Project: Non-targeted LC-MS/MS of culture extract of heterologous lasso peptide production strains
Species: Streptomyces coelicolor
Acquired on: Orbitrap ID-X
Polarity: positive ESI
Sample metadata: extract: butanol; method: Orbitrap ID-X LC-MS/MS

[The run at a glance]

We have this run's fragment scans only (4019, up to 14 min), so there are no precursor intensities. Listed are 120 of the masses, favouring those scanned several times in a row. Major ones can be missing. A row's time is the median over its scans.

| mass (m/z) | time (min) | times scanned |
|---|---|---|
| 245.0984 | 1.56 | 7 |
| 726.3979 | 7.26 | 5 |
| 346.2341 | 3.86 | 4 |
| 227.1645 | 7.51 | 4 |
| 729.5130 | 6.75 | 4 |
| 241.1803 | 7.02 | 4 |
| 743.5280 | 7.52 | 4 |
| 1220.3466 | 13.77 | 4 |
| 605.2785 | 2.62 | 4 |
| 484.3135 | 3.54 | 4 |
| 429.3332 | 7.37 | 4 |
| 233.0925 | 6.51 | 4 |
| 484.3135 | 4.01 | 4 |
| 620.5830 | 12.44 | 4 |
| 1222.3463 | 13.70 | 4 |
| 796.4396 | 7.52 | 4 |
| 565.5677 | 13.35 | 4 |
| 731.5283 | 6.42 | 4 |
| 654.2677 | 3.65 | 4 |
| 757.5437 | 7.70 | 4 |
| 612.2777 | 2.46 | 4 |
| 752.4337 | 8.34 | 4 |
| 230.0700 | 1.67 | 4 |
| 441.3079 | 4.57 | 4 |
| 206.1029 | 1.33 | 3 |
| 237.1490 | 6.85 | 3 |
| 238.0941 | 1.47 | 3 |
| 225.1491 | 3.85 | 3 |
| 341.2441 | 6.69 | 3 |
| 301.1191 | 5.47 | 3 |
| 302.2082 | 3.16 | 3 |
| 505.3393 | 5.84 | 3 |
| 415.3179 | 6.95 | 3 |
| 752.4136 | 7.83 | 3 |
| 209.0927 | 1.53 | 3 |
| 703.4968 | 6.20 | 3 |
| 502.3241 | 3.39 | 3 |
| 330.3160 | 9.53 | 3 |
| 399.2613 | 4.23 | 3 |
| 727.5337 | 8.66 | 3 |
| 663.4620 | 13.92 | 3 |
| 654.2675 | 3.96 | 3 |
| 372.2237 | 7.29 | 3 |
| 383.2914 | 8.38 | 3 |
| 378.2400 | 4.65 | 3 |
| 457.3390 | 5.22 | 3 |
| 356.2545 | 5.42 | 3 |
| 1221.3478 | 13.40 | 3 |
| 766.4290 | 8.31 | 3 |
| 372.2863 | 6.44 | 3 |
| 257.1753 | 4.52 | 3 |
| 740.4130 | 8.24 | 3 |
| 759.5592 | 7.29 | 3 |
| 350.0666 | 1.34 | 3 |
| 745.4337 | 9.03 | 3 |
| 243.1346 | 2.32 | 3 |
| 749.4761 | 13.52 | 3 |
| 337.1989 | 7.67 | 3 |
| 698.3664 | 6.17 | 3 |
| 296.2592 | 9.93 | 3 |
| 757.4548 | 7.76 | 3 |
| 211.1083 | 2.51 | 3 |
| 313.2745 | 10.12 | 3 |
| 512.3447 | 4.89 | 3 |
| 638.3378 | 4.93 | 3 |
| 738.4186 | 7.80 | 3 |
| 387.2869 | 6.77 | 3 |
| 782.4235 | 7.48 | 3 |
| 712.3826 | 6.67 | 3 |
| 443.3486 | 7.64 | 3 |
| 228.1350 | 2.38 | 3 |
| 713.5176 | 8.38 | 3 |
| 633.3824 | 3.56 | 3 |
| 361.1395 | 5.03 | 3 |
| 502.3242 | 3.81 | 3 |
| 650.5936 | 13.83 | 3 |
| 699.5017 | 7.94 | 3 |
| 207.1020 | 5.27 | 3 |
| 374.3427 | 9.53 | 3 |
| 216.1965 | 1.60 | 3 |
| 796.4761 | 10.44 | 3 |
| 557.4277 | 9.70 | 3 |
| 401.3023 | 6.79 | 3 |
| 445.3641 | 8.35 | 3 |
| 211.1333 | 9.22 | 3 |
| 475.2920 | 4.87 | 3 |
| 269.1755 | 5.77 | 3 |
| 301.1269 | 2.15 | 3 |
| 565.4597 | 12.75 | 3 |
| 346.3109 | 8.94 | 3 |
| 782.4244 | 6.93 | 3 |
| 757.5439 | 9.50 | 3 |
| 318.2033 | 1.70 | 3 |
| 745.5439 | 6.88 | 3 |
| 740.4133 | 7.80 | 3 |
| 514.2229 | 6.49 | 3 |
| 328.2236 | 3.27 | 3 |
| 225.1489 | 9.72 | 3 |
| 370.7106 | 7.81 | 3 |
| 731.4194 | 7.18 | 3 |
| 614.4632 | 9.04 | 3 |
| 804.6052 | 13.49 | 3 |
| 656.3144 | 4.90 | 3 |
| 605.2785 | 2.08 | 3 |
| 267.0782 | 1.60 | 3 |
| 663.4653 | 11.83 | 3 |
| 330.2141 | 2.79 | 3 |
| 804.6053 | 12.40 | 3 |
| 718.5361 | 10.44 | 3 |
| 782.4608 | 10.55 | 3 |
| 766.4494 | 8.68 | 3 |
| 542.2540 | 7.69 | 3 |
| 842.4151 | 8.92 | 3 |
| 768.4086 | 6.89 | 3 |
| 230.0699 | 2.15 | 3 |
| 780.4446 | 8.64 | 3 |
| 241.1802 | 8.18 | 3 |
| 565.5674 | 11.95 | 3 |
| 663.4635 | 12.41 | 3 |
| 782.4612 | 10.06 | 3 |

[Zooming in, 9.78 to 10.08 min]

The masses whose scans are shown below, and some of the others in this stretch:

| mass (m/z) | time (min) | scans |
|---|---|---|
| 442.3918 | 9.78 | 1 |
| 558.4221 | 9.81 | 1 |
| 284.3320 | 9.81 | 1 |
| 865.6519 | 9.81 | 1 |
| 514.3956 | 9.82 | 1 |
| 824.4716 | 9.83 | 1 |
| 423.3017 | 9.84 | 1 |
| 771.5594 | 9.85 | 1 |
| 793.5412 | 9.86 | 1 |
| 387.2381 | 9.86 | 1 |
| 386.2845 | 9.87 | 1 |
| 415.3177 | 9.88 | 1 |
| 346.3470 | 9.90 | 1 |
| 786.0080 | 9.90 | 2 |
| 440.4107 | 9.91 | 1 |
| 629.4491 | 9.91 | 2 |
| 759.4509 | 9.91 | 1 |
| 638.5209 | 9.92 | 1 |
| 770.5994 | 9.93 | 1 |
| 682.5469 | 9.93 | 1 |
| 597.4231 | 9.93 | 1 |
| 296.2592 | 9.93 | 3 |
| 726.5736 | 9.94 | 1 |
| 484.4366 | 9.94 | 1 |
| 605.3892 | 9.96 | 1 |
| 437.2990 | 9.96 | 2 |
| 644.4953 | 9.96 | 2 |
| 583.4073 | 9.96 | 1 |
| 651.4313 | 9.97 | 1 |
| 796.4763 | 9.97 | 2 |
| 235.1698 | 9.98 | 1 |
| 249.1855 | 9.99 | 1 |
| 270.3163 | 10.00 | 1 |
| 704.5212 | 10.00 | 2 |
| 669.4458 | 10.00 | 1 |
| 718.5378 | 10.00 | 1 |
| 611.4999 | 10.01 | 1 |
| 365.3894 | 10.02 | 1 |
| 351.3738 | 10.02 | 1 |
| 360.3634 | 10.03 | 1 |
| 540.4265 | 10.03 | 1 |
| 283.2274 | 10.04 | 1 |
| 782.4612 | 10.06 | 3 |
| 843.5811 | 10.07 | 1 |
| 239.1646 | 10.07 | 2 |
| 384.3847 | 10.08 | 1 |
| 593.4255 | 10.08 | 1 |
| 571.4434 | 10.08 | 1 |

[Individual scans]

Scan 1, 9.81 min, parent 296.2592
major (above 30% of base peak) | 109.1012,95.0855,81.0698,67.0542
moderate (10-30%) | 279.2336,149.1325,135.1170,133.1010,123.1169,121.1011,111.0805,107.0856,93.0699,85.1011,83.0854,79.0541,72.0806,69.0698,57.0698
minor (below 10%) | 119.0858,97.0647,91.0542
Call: Ion formula C18H34NO2+; adduct and structure open.
Annotated peaks:
  149.1325 = C11H17+
  135.1170 = C10H15+
  133.1010 = C10H13+
  123.1169 = C9H15+
  121.1011 = C9H13+
  119.0858 = C9H11+
  111.0805 = C7H11O+
  109.1012 = C8H13+
  107.0856 = C8H11+
  97.0647 = C6H9O+
  95.0855 = C7H11+
  93.0699 = C7H9+
  91.0542 = C7H7+
  85.1011 = C6H13+
  83.0854 = C6H11+
  81.0698 = C6H9+
  79.0541 = C6H7+
  72.0806 = C4H10N+
  69.0698 = C5H9+
  67.0542 = C5H7+
  57.0698 = C4H9+

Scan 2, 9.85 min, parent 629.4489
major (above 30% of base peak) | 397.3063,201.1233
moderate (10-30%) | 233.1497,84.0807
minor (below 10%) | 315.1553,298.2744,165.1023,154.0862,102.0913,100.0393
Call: Best ion formula, uncertain: C32H61N4O8+.
Candidates for C32H60N4O8 [M+H]+, with the chance of each:
  O=C1CCCCCCCN(O)C(=O)CCCCCCCN(O)C(=O)CCCCCCCN(O)C(=O)CCCCCCCN1O, p=0.14
  not listed, p=0.86
Annotated peaks:
  397.3063 = C22H41N2O4+
  315.1553 = C14H23N2O6+
  298.2744 = C18H36NO2+
  233.1497 = C10H21N2O4+
  201.1233 = C9H17N2O3+
  165.1023 = C9H13N2O+
  154.0862 = C8H12NO2+
  102.0913 = C5H12NO+
  100.0393 = C4H6NO2+
  84.0807 = C5H10N+

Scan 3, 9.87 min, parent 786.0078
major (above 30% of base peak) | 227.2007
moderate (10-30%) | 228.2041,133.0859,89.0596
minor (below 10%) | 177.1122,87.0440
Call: Small ions: 133.0859 C6H13O3+, 89.0596 C4H9O2+, 87.0440 C4H7O2+. Often a marker: 133.0859 (polyethylene glycol unit), 89.0596 (polyethylene glycol unit); isomers are possible. Formula: undetermined. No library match.

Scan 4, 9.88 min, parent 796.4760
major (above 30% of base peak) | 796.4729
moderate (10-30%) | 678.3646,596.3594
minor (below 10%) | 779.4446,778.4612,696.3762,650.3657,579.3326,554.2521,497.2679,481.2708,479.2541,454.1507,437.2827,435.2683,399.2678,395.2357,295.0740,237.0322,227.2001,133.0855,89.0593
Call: Small ions: 89.0593 C4H9O2+. Formula: undetermined. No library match.

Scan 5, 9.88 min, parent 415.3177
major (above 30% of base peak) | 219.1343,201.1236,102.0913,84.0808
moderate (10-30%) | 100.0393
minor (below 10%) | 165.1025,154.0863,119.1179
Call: Best ion formula, uncertain: C22H43N2O5+.
Annotated peaks:
  219.1343 = C9H19N2O4+
  201.1236 = C9H17N2O3+
  165.1025 = C9H13N2O+
  154.0863 = C8H12NO2+
  119.1179 = C5H15N2O+
  102.0913 = C5H12NO+
  100.0393 = C4H6NO2+
  84.0808 = C5H10N+

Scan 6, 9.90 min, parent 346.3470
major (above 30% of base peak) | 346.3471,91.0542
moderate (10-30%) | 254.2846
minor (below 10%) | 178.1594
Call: Ion C24H44N+, likely [M]+ of C24H44N; structure open. Class: Benzene and substituted derivatives.
Candidates for C24H44N [M]+, with the chance of each:
  benzyl-dimethyl-pentadecylazanium, CCCCCCCCCCCCCCC[N+](C)(C)Cc1ccccc1, p=0.45
  benzyl-bis(2-ethylhexyl)-methylazanium, CCCCC(CC)C[N+](C)(Cc1ccccc1)CC(CC)CCCC, p=0.03
  not listed, p=0.52
Annotated peaks:
  346.3471 = C24H44N+ precursor
  254.2846 = C17H36N+ loss of C7H8
  178.1594 = C12H20N+
  91.0542 = C7H7+

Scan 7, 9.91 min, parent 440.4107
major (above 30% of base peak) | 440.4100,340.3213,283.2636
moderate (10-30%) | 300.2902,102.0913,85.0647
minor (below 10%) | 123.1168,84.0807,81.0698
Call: Ion C27H54NO3+, likely [M+H]+ of C27H53NO3; structure open. Class: Fatty Acyls.
Candidates for C27H53NO3 [M+H]+, with the chance of each:
  CCCCCCCCCCCCCCCC(=O)OCCN1C(C)(C)CC(O)CC1(C)C (in silico), p=0.20
  not listed, p=0.80
Annotated peaks:
  440.4100 = C27H54NO3+ precursor
  340.3213 = C21H42NO2+
  300.2902 = C18H38NO2+
  283.2636 = C18H35O2+
  123.1168 = C9H15+
  102.0913 = C5H12NO+
  85.0647 = C5H9O+
  84.0807 = C5H10N+
  81.0698 = C6H9+

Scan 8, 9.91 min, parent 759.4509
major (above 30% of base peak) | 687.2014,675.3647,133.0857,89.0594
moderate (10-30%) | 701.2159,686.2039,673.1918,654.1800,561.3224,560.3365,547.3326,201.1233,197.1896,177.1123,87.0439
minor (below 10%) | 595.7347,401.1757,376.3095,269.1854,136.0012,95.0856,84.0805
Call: Small ions: 133.0857 C6H13O3+, 95.0856 C7H11+, 89.0594 C4H9O2+, 87.0439 C4H7O2+, 84.0805 C5H10N+. Often a marker: 133.0857 (polyethylene glycol unit), 89.0594 (polyethylene glycol unit); isomers are possible. Formula: undetermined. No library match.

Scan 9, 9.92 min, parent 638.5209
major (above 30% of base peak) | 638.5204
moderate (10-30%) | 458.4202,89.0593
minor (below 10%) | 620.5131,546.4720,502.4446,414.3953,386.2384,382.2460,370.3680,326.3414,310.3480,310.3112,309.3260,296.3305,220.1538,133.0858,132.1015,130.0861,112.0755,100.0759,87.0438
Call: Best ion formula, uncertain: C34H72NO9+.
Annotated peaks:
  638.5204 = C34H72NO9+ precursor
  546.4720 = C31H64NO6+ loss of C3H8O3
  458.4202 = C27H56NO4+
  414.3953 = C25H52NO3+
  386.2384 = C16H36NO9+
  370.3680 = C23H48NO2+
  326.3414 = C21H44NO+
  310.3480 = C21H44N+
  310.3112 = C20H40NO+
  296.3305 = C20H42N+
  220.1538 = C10H22NO4+
  132.1015 = C6H14NO2+
  130.0861 = C6H12NO2+
  112.0755 = C6H10NO+
  100.0759 = C5H10NO+
  87.0438 = C4H7O2+

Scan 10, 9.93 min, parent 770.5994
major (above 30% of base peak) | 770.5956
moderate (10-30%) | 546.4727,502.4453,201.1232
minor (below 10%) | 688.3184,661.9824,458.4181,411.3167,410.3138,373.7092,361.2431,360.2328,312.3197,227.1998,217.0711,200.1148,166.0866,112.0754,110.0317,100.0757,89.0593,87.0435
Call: Small ions: 166.0866 C9H12NO2+, 100.0757 C5H10NO+, 89.0593 C4H9O2+, 87.0435 C4H7O2+. Often a marker: 89.0593 (polyethylene glycol unit); isomers are possible. Formula: undetermined. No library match.

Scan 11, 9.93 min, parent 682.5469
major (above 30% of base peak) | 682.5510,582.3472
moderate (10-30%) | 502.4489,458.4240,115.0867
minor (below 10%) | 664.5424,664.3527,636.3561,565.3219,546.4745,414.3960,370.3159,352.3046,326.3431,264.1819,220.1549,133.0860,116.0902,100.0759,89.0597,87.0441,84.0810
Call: Small ions: 133.0860 C6H13O3+, 115.0867 C5H11N2O+, 100.0759 C5H10NO+, 89.0597 C4H9O2+, 87.0441 C4H7O2+, 84.0810 C5H10N+. Often a marker: 89.0597 (polyethylene glycol unit); isomers are possible. Formula: undetermined. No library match.

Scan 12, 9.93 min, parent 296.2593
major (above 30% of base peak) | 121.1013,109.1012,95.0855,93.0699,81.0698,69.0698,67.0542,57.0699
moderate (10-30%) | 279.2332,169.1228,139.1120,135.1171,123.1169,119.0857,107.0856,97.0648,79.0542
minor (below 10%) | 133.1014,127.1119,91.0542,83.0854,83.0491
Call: Ion formula C18H34NO2+; adduct and structure open.
Annotated peaks:
  279.2332 = C18H31O2+ loss of NH3
  169.1228 = C10H17O2+
  139.1120 = C9H15O+
  135.1171 = C10H15+
  133.1014 = C10H13+
  127.1119 = C8H15O+
  123.1169 = C9H15+
  121.1013 = C9H13+
  119.0857 = C9H11+
  109.1012 = C8H13+
  107.0856 = C8H11+
  97.0648 = C6H9O+
  95.0855 = C7H11+
  93.0699 = C7H9+
  91.0542 = C7H7+
  83.0854 = C6H11+
  83.0491 = C5H7O+
  81.0698 = C6H9+
  79.0542 = C6H7+
  69.0698 = C5H9+
  67.0542 = C5H7+
  57.0699 = C4H9+

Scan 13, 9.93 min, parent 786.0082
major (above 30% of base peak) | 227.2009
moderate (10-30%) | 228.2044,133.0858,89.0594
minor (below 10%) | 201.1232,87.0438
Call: Small ions: 133.0858 C6H13O3+, 89.0594 C4H9O2+, 87.0438 C4H7O2+. Often a marker: 133.0858 (polyethylene glycol unit), 89.0594 (polyethylene glycol unit); isomers are possible. Formula: undetermined. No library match.

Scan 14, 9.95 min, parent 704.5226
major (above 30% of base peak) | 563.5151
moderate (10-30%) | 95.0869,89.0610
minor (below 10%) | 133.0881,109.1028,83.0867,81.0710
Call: Ion formula C38H75NO8P+; adduct and structure open. Class: Glycerophospholipids.
Annotated peaks:
  563.5151 = C33H72O4P+

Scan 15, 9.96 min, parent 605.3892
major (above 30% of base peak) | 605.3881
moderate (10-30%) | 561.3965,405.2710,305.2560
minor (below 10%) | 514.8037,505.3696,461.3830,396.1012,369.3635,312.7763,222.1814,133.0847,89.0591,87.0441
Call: Tentatively Bisu-14, O=C1CCCCCCCCCCCCC(=O)N(O)CCCCCNC(=O)CCC(=O)N(O)CCCCCNC(=O)C1 or a related isomer (C30H54N4O7, [M+Na]+). This ion alone may not settle the call.
Annotated peaks:
  605.3881 = C30H54N4NaO7+ precursor
  561.3965 = C29H54N4NaO5+ loss of CO2
  222.1814 = C9H24N3O3+
  87.0441 = C4H7O2+

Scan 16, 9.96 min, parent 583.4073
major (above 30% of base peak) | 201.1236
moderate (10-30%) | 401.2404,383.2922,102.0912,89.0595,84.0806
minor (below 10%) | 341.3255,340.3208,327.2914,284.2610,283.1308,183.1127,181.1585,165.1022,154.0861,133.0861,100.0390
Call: Appears at about the same time as scan 15, and together they fit one molecule, C30H54N4O7, as [M+Na]+ there and [M+H]+ here. Tentatively Bisu-14, O=C1CCCCCCCCCCCCC(=O)N(O)CCCCCNC(=O)CCC(=O)N(O)CCCCCNC(=O)C1 or a related isomer (C30H54N4O7, [M+H]+).
Annotated peaks:
  401.2404 = C18H33N4O6+
  383.2922 = C21H39N2O4+
  340.3208 = C21H42NO2+
  201.1236 = C9H17N2O3+
  183.1127 = C9H15N2O2+
  181.1585 = C12H21O+
  165.1022 = C9H13N2O+
  154.0861 = C8H12NO2+
  102.0912 = C5H12NO+
  100.0390 = C4H6NO2+
  84.0806 = C5H10N+

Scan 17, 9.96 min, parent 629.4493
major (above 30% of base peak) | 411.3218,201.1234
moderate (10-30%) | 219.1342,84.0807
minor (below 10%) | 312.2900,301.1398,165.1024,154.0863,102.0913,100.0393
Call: Ion C32H61N4O8+, likely [M+H]+ of C32H60N4O8; structure open. Class: Fatty Acyls.
Candidates for C32H60N4O8 [M+H]+, with the chance of each:
  CC(C)CCCCCCCCCCC(=O)N(O)CCCCCNC(=O)CCC(=O)N(O)CCCCCNC(=O)CCC(=O)O, p=0.14
  CCCCCCCCCCCCCC(=O)N(O)CCCCCNC(=O)CCC(=O)N(O)CCCCCNC(=O)CCC(=O)O (in silico), p=0.05
  not listed, p=0.81
Annotated peaks:
  411.3218 = C23H43N2O4+
  312.2900 = C19H38NO2+
  301.1398 = C13H21N2O6+
  219.1342 = C9H19N2O4+
  201.1234 = C9H17N2O3+
  165.1024 = C9H13N2O+
  154.0863 = C8H12NO2+
  102.0913 = C5H12NO+
  100.0393 = C4H6NO2+
  84.0807 = C5H10N+

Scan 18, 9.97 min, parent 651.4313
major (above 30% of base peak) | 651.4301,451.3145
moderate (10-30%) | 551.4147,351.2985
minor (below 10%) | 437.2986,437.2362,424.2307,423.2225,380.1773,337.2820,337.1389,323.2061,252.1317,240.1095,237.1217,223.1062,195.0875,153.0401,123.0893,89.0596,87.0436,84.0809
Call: Elutes with scan 17, and together they fit one molecule, C32H60N4O8, as [M+H]+ there and [M+Na]+ here. That would make the ion C32H60N4NaO8+.
Candidates for C32H60N4O8 [M+Na]+, with the chance of each:
  CC(C)CCCCCCCCCCC(=O)N(O)CCCCCNC(=O)CCC(=O)N(O)CCCCCNC(=O)CCC(=O)O, p=0.22
  CCCCCCCCCCCCCC(=O)N(O)CCCCCNC(=O)CCC(=O)N(O)CCCCCNC(=O)CCC(=O)O (in silico), p=0.05
  not listed, p=0.73
Annotated peaks:
  651.4301 = C32H60N4NaO8+ precursor
  437.2362 = C19H34N4NaO6+
  424.2307 = C20H35NNaO7+
  423.2225 = C18H32N4NaO6+
  351.2985 = C19H40N2NaO2+
  337.1389 = C16H21N2O6+
  252.1317 = C10H19N3NaO3+
  237.1217 = C10H18N2NaO3+
  223.1062 = C9H16N2NaO3+
  195.0875 = C8H11N4O2+
  123.0893 = C5H12N2Na+
  87.0436 = C4H7O2+
  84.0809 = C5H10N+

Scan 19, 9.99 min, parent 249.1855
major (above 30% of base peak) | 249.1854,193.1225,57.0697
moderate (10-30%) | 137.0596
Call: Likely 3',5'-Bis(tert-butyl)-4'-hydroxyacetophenone, CC(=O)c1cc(C(C)(C)C)c(O)c(C(C)(C)C)c1 (C16H24O2, [M+H]+).
Candidates for C16H24O2 [M+H]+, with the chance of each:
  3',5'-Bis(tert-butyl)-4'-hydroxyacetophenone, CC(=O)c1cc(C(C)(C)C)c(O)c(C(C)(C)C)c1, p=0.74
  1-(3,5-ditert-butyl-2-hydroxyphenyl)ethanone, CC(=O)c1cc(C(C)(C)C)cc(C(C)(C)C)c1O, p=0.03
  7-tert-butyl-2,2,8-trimethyl-3,4-dihydrochromen-6-ol, Cc1c2c(cc(O)c1C(C)(C)C)CCC(C)(C)O2, p=0.03
  not listed, p=0.20
Annotated peaks:
  249.1854 = C16H25O2+ precursor
  193.1225 = C12H17O2+ loss of C4H8
  137.0596 = C8H9O2+
  57.0697 = C4H9+

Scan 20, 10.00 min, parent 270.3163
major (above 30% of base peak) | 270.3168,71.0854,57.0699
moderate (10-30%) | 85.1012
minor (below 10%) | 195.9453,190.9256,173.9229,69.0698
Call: Ion formula C18H40N+; adduct and structure open. Class: Organonitrogen compounds.
Annotated peaks:
  270.3168 = C18H40N+ precursor
  85.1012 = C6H13+
  71.0854 = C5H11+
  69.0698 = C5H9+
  57.0699 = C4H9+

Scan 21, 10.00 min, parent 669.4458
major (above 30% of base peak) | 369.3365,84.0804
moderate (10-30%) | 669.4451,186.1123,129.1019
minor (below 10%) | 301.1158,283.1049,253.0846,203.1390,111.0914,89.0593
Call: Small ions: 89.0593 C4H9O2+, 84.0804 C5H10N+. Often a marker: 84.0804 (lysine or pipecolate immonium); isomers are possible. Candidate ion formulas, none certain: C34H61N4O9+, score 0.14; C37H62N2NaO7+, score 0.11. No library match.

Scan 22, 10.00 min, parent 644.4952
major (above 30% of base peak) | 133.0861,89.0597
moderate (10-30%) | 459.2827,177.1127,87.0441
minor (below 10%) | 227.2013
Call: Ion C32H70NO11+, likely [M+NH4]+ of C32H66O11; structure open. Class: Organooxygen compounds.
Candidates for C32H66O11 [M+NH4]+, with the chance of each:
  CCCCCCCCCCCCOCCOCCOCCOCCOCCOCCOCCOCCOCCOCCO, p=0.37
  CC(C)CC(C)CC(CC(C)C)OCCOCCOCCOCCOCCOCCOCCOCCOCCOCCO, p=0.06
  CCCCCCCCCCC(C)OCCOCCOCCOCCOCCOCCOCCOCCOCCOCCO (in silico), p=0.04
  not listed, p=0.53
Annotated peaks:
  227.2013 = C14H27O2+
  177.1127 = C8H17O4+
  133.0861 = C6H13O3+
  89.0597 = C4H9O2+
  87.0441 = C4H7O2+

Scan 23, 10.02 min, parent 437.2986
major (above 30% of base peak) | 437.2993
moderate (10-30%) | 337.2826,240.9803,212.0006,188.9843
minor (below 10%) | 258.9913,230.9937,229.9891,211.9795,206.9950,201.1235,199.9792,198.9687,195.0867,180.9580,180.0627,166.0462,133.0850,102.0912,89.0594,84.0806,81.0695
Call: Ion formula C22H42N2NaO5+; adduct and structure open. A better scan would help confirm this.

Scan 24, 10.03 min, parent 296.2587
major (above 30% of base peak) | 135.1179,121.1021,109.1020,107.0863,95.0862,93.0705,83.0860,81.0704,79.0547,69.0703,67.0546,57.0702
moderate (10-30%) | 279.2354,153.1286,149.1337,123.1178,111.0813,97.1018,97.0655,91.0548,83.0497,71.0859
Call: Ion formula C18H34NO2+; adduct and structure open.
Annotated peaks:
  123.1178 = C9H15+
  121.1021 = C9H13+
  111.0813 = C7H11O+
  109.1020 = C8H13+
  107.0863 = C8H11+
  97.1018 = C7H13+
  97.0655 = C6H9O+
  95.0862 = C7H11+
  93.0705 = C7H9+
  91.0548 = C7H7+
  83.0860 = C6H11+
  83.0497 = C5H7O+
  81.0704 = C6H9+
  79.0547 = C6H7+
  71.0859 = C5H11+
  69.0703 = C5H9+
  67.0546 = C5H7+
  57.0702 = C4H9+

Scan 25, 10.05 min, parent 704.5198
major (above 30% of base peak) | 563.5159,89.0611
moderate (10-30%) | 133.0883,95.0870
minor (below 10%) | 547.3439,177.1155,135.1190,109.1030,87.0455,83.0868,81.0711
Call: Ion C38H75NO8P+, likely [M+H]+ of C38H74NO8P; structure open. Class: Glycerophospholipids.
Candidates for C38H74NO8P [M+H]+, with the chance of each:
  CCCCCCCCCCCCCCCC(=O)OCC(COP(=O)(O)OCCN)OC(=O)CCCCCCCC1CC1CCCCCC, p=0.11
  CCCCCCCCCCCCCCCC(=O)OC(COC(=O)CCCCCCCC1CC1CCCCCC)COP(=O)(O)OCCN, p=0.05
  not listed, p=0.84
Annotated peaks:
  563.5159 = C33H72O4P+

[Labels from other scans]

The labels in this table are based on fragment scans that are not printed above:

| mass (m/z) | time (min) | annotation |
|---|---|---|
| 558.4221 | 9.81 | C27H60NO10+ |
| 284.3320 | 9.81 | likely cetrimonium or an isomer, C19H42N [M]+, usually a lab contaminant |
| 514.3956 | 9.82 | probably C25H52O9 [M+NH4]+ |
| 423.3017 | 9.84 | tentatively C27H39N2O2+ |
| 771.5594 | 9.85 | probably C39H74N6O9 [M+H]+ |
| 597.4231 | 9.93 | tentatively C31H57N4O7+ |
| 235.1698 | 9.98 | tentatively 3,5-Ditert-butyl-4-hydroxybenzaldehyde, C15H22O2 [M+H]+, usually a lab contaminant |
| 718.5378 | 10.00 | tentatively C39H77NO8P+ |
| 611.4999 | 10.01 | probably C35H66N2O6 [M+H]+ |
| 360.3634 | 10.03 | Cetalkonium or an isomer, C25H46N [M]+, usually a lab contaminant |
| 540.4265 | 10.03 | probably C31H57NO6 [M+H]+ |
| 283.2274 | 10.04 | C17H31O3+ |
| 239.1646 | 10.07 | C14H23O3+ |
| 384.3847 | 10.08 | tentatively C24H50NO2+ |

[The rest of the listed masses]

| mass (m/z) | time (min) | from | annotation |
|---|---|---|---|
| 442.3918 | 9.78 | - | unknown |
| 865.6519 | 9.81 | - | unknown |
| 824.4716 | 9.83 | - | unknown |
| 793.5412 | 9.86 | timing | probably [M+Na]+ of the molecule that gives 771.5594 (C39H74N6O9) |
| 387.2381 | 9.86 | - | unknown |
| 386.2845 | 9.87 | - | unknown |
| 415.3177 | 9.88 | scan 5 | tentatively C22H43N2O5+ |
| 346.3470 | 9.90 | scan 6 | probably C24H44N [M]+ |
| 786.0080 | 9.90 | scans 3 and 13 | unknown |
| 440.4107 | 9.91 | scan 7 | probably C27H53NO3 [M+H]+ |
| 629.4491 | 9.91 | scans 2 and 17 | probably C32H60N4O8 [M+H]+ |
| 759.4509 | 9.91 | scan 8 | unknown |
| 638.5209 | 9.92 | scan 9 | tentatively C34H72NO9+ |
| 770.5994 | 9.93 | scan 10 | unknown |
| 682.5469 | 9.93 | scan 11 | unknown |
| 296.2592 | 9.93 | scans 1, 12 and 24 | C18H34NO2+ |
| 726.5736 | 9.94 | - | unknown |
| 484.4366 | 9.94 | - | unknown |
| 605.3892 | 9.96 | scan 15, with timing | probably [M+Na]+ of the molecule that gives 583.4073 (tentatively Bisu-14 or an isomer) |
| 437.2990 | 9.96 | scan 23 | probably C22H42N2NaO5+ |
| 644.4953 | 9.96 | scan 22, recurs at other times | probably C32H66O11 [M+NH4]+ (perhaps background, or a peak's tail) |
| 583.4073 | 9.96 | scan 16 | tentatively Bisu-14 or an isomer, C30H54N4O7 [M+H]+ |
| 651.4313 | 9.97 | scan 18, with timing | probably [M+Na]+ of the molecule that gives 629.4491 (C32H60N4O8) |
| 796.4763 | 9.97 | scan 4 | unknown |
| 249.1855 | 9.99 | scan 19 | likely 3',5'-Bis(tert-butyl)-4'-hydroxyacetophenone, C16H24O2 [M+H]+, usually a lab contaminant |
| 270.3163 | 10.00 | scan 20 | C18H40N+ |
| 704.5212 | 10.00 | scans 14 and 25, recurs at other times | probably C38H74NO8P [M+H]+ (perhaps background, or a peak's tail) |
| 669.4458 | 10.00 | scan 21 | unknown |
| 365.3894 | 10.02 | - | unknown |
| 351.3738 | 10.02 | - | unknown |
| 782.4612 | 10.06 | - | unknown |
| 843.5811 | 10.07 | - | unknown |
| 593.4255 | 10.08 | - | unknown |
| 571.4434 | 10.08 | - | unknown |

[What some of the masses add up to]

- At 9.85 min, 2 masses probably come from one molecule, C39H74N6O9: 771.5594 [M+H]+ and 793.5412 [M+Na]+.
- At 9.91 min, 2 masses probably come from one molecule, C32H60N4O8: 629.4491 [M+H]+ and 651.4313 [M+Na]+.
- At 9.96 min, 2 masses probably come from one molecule, tentatively Bisu-14 or an isomer (C30H54N4O7): 583.4073 [M+H]+ and 605.3892 [M+Na]+.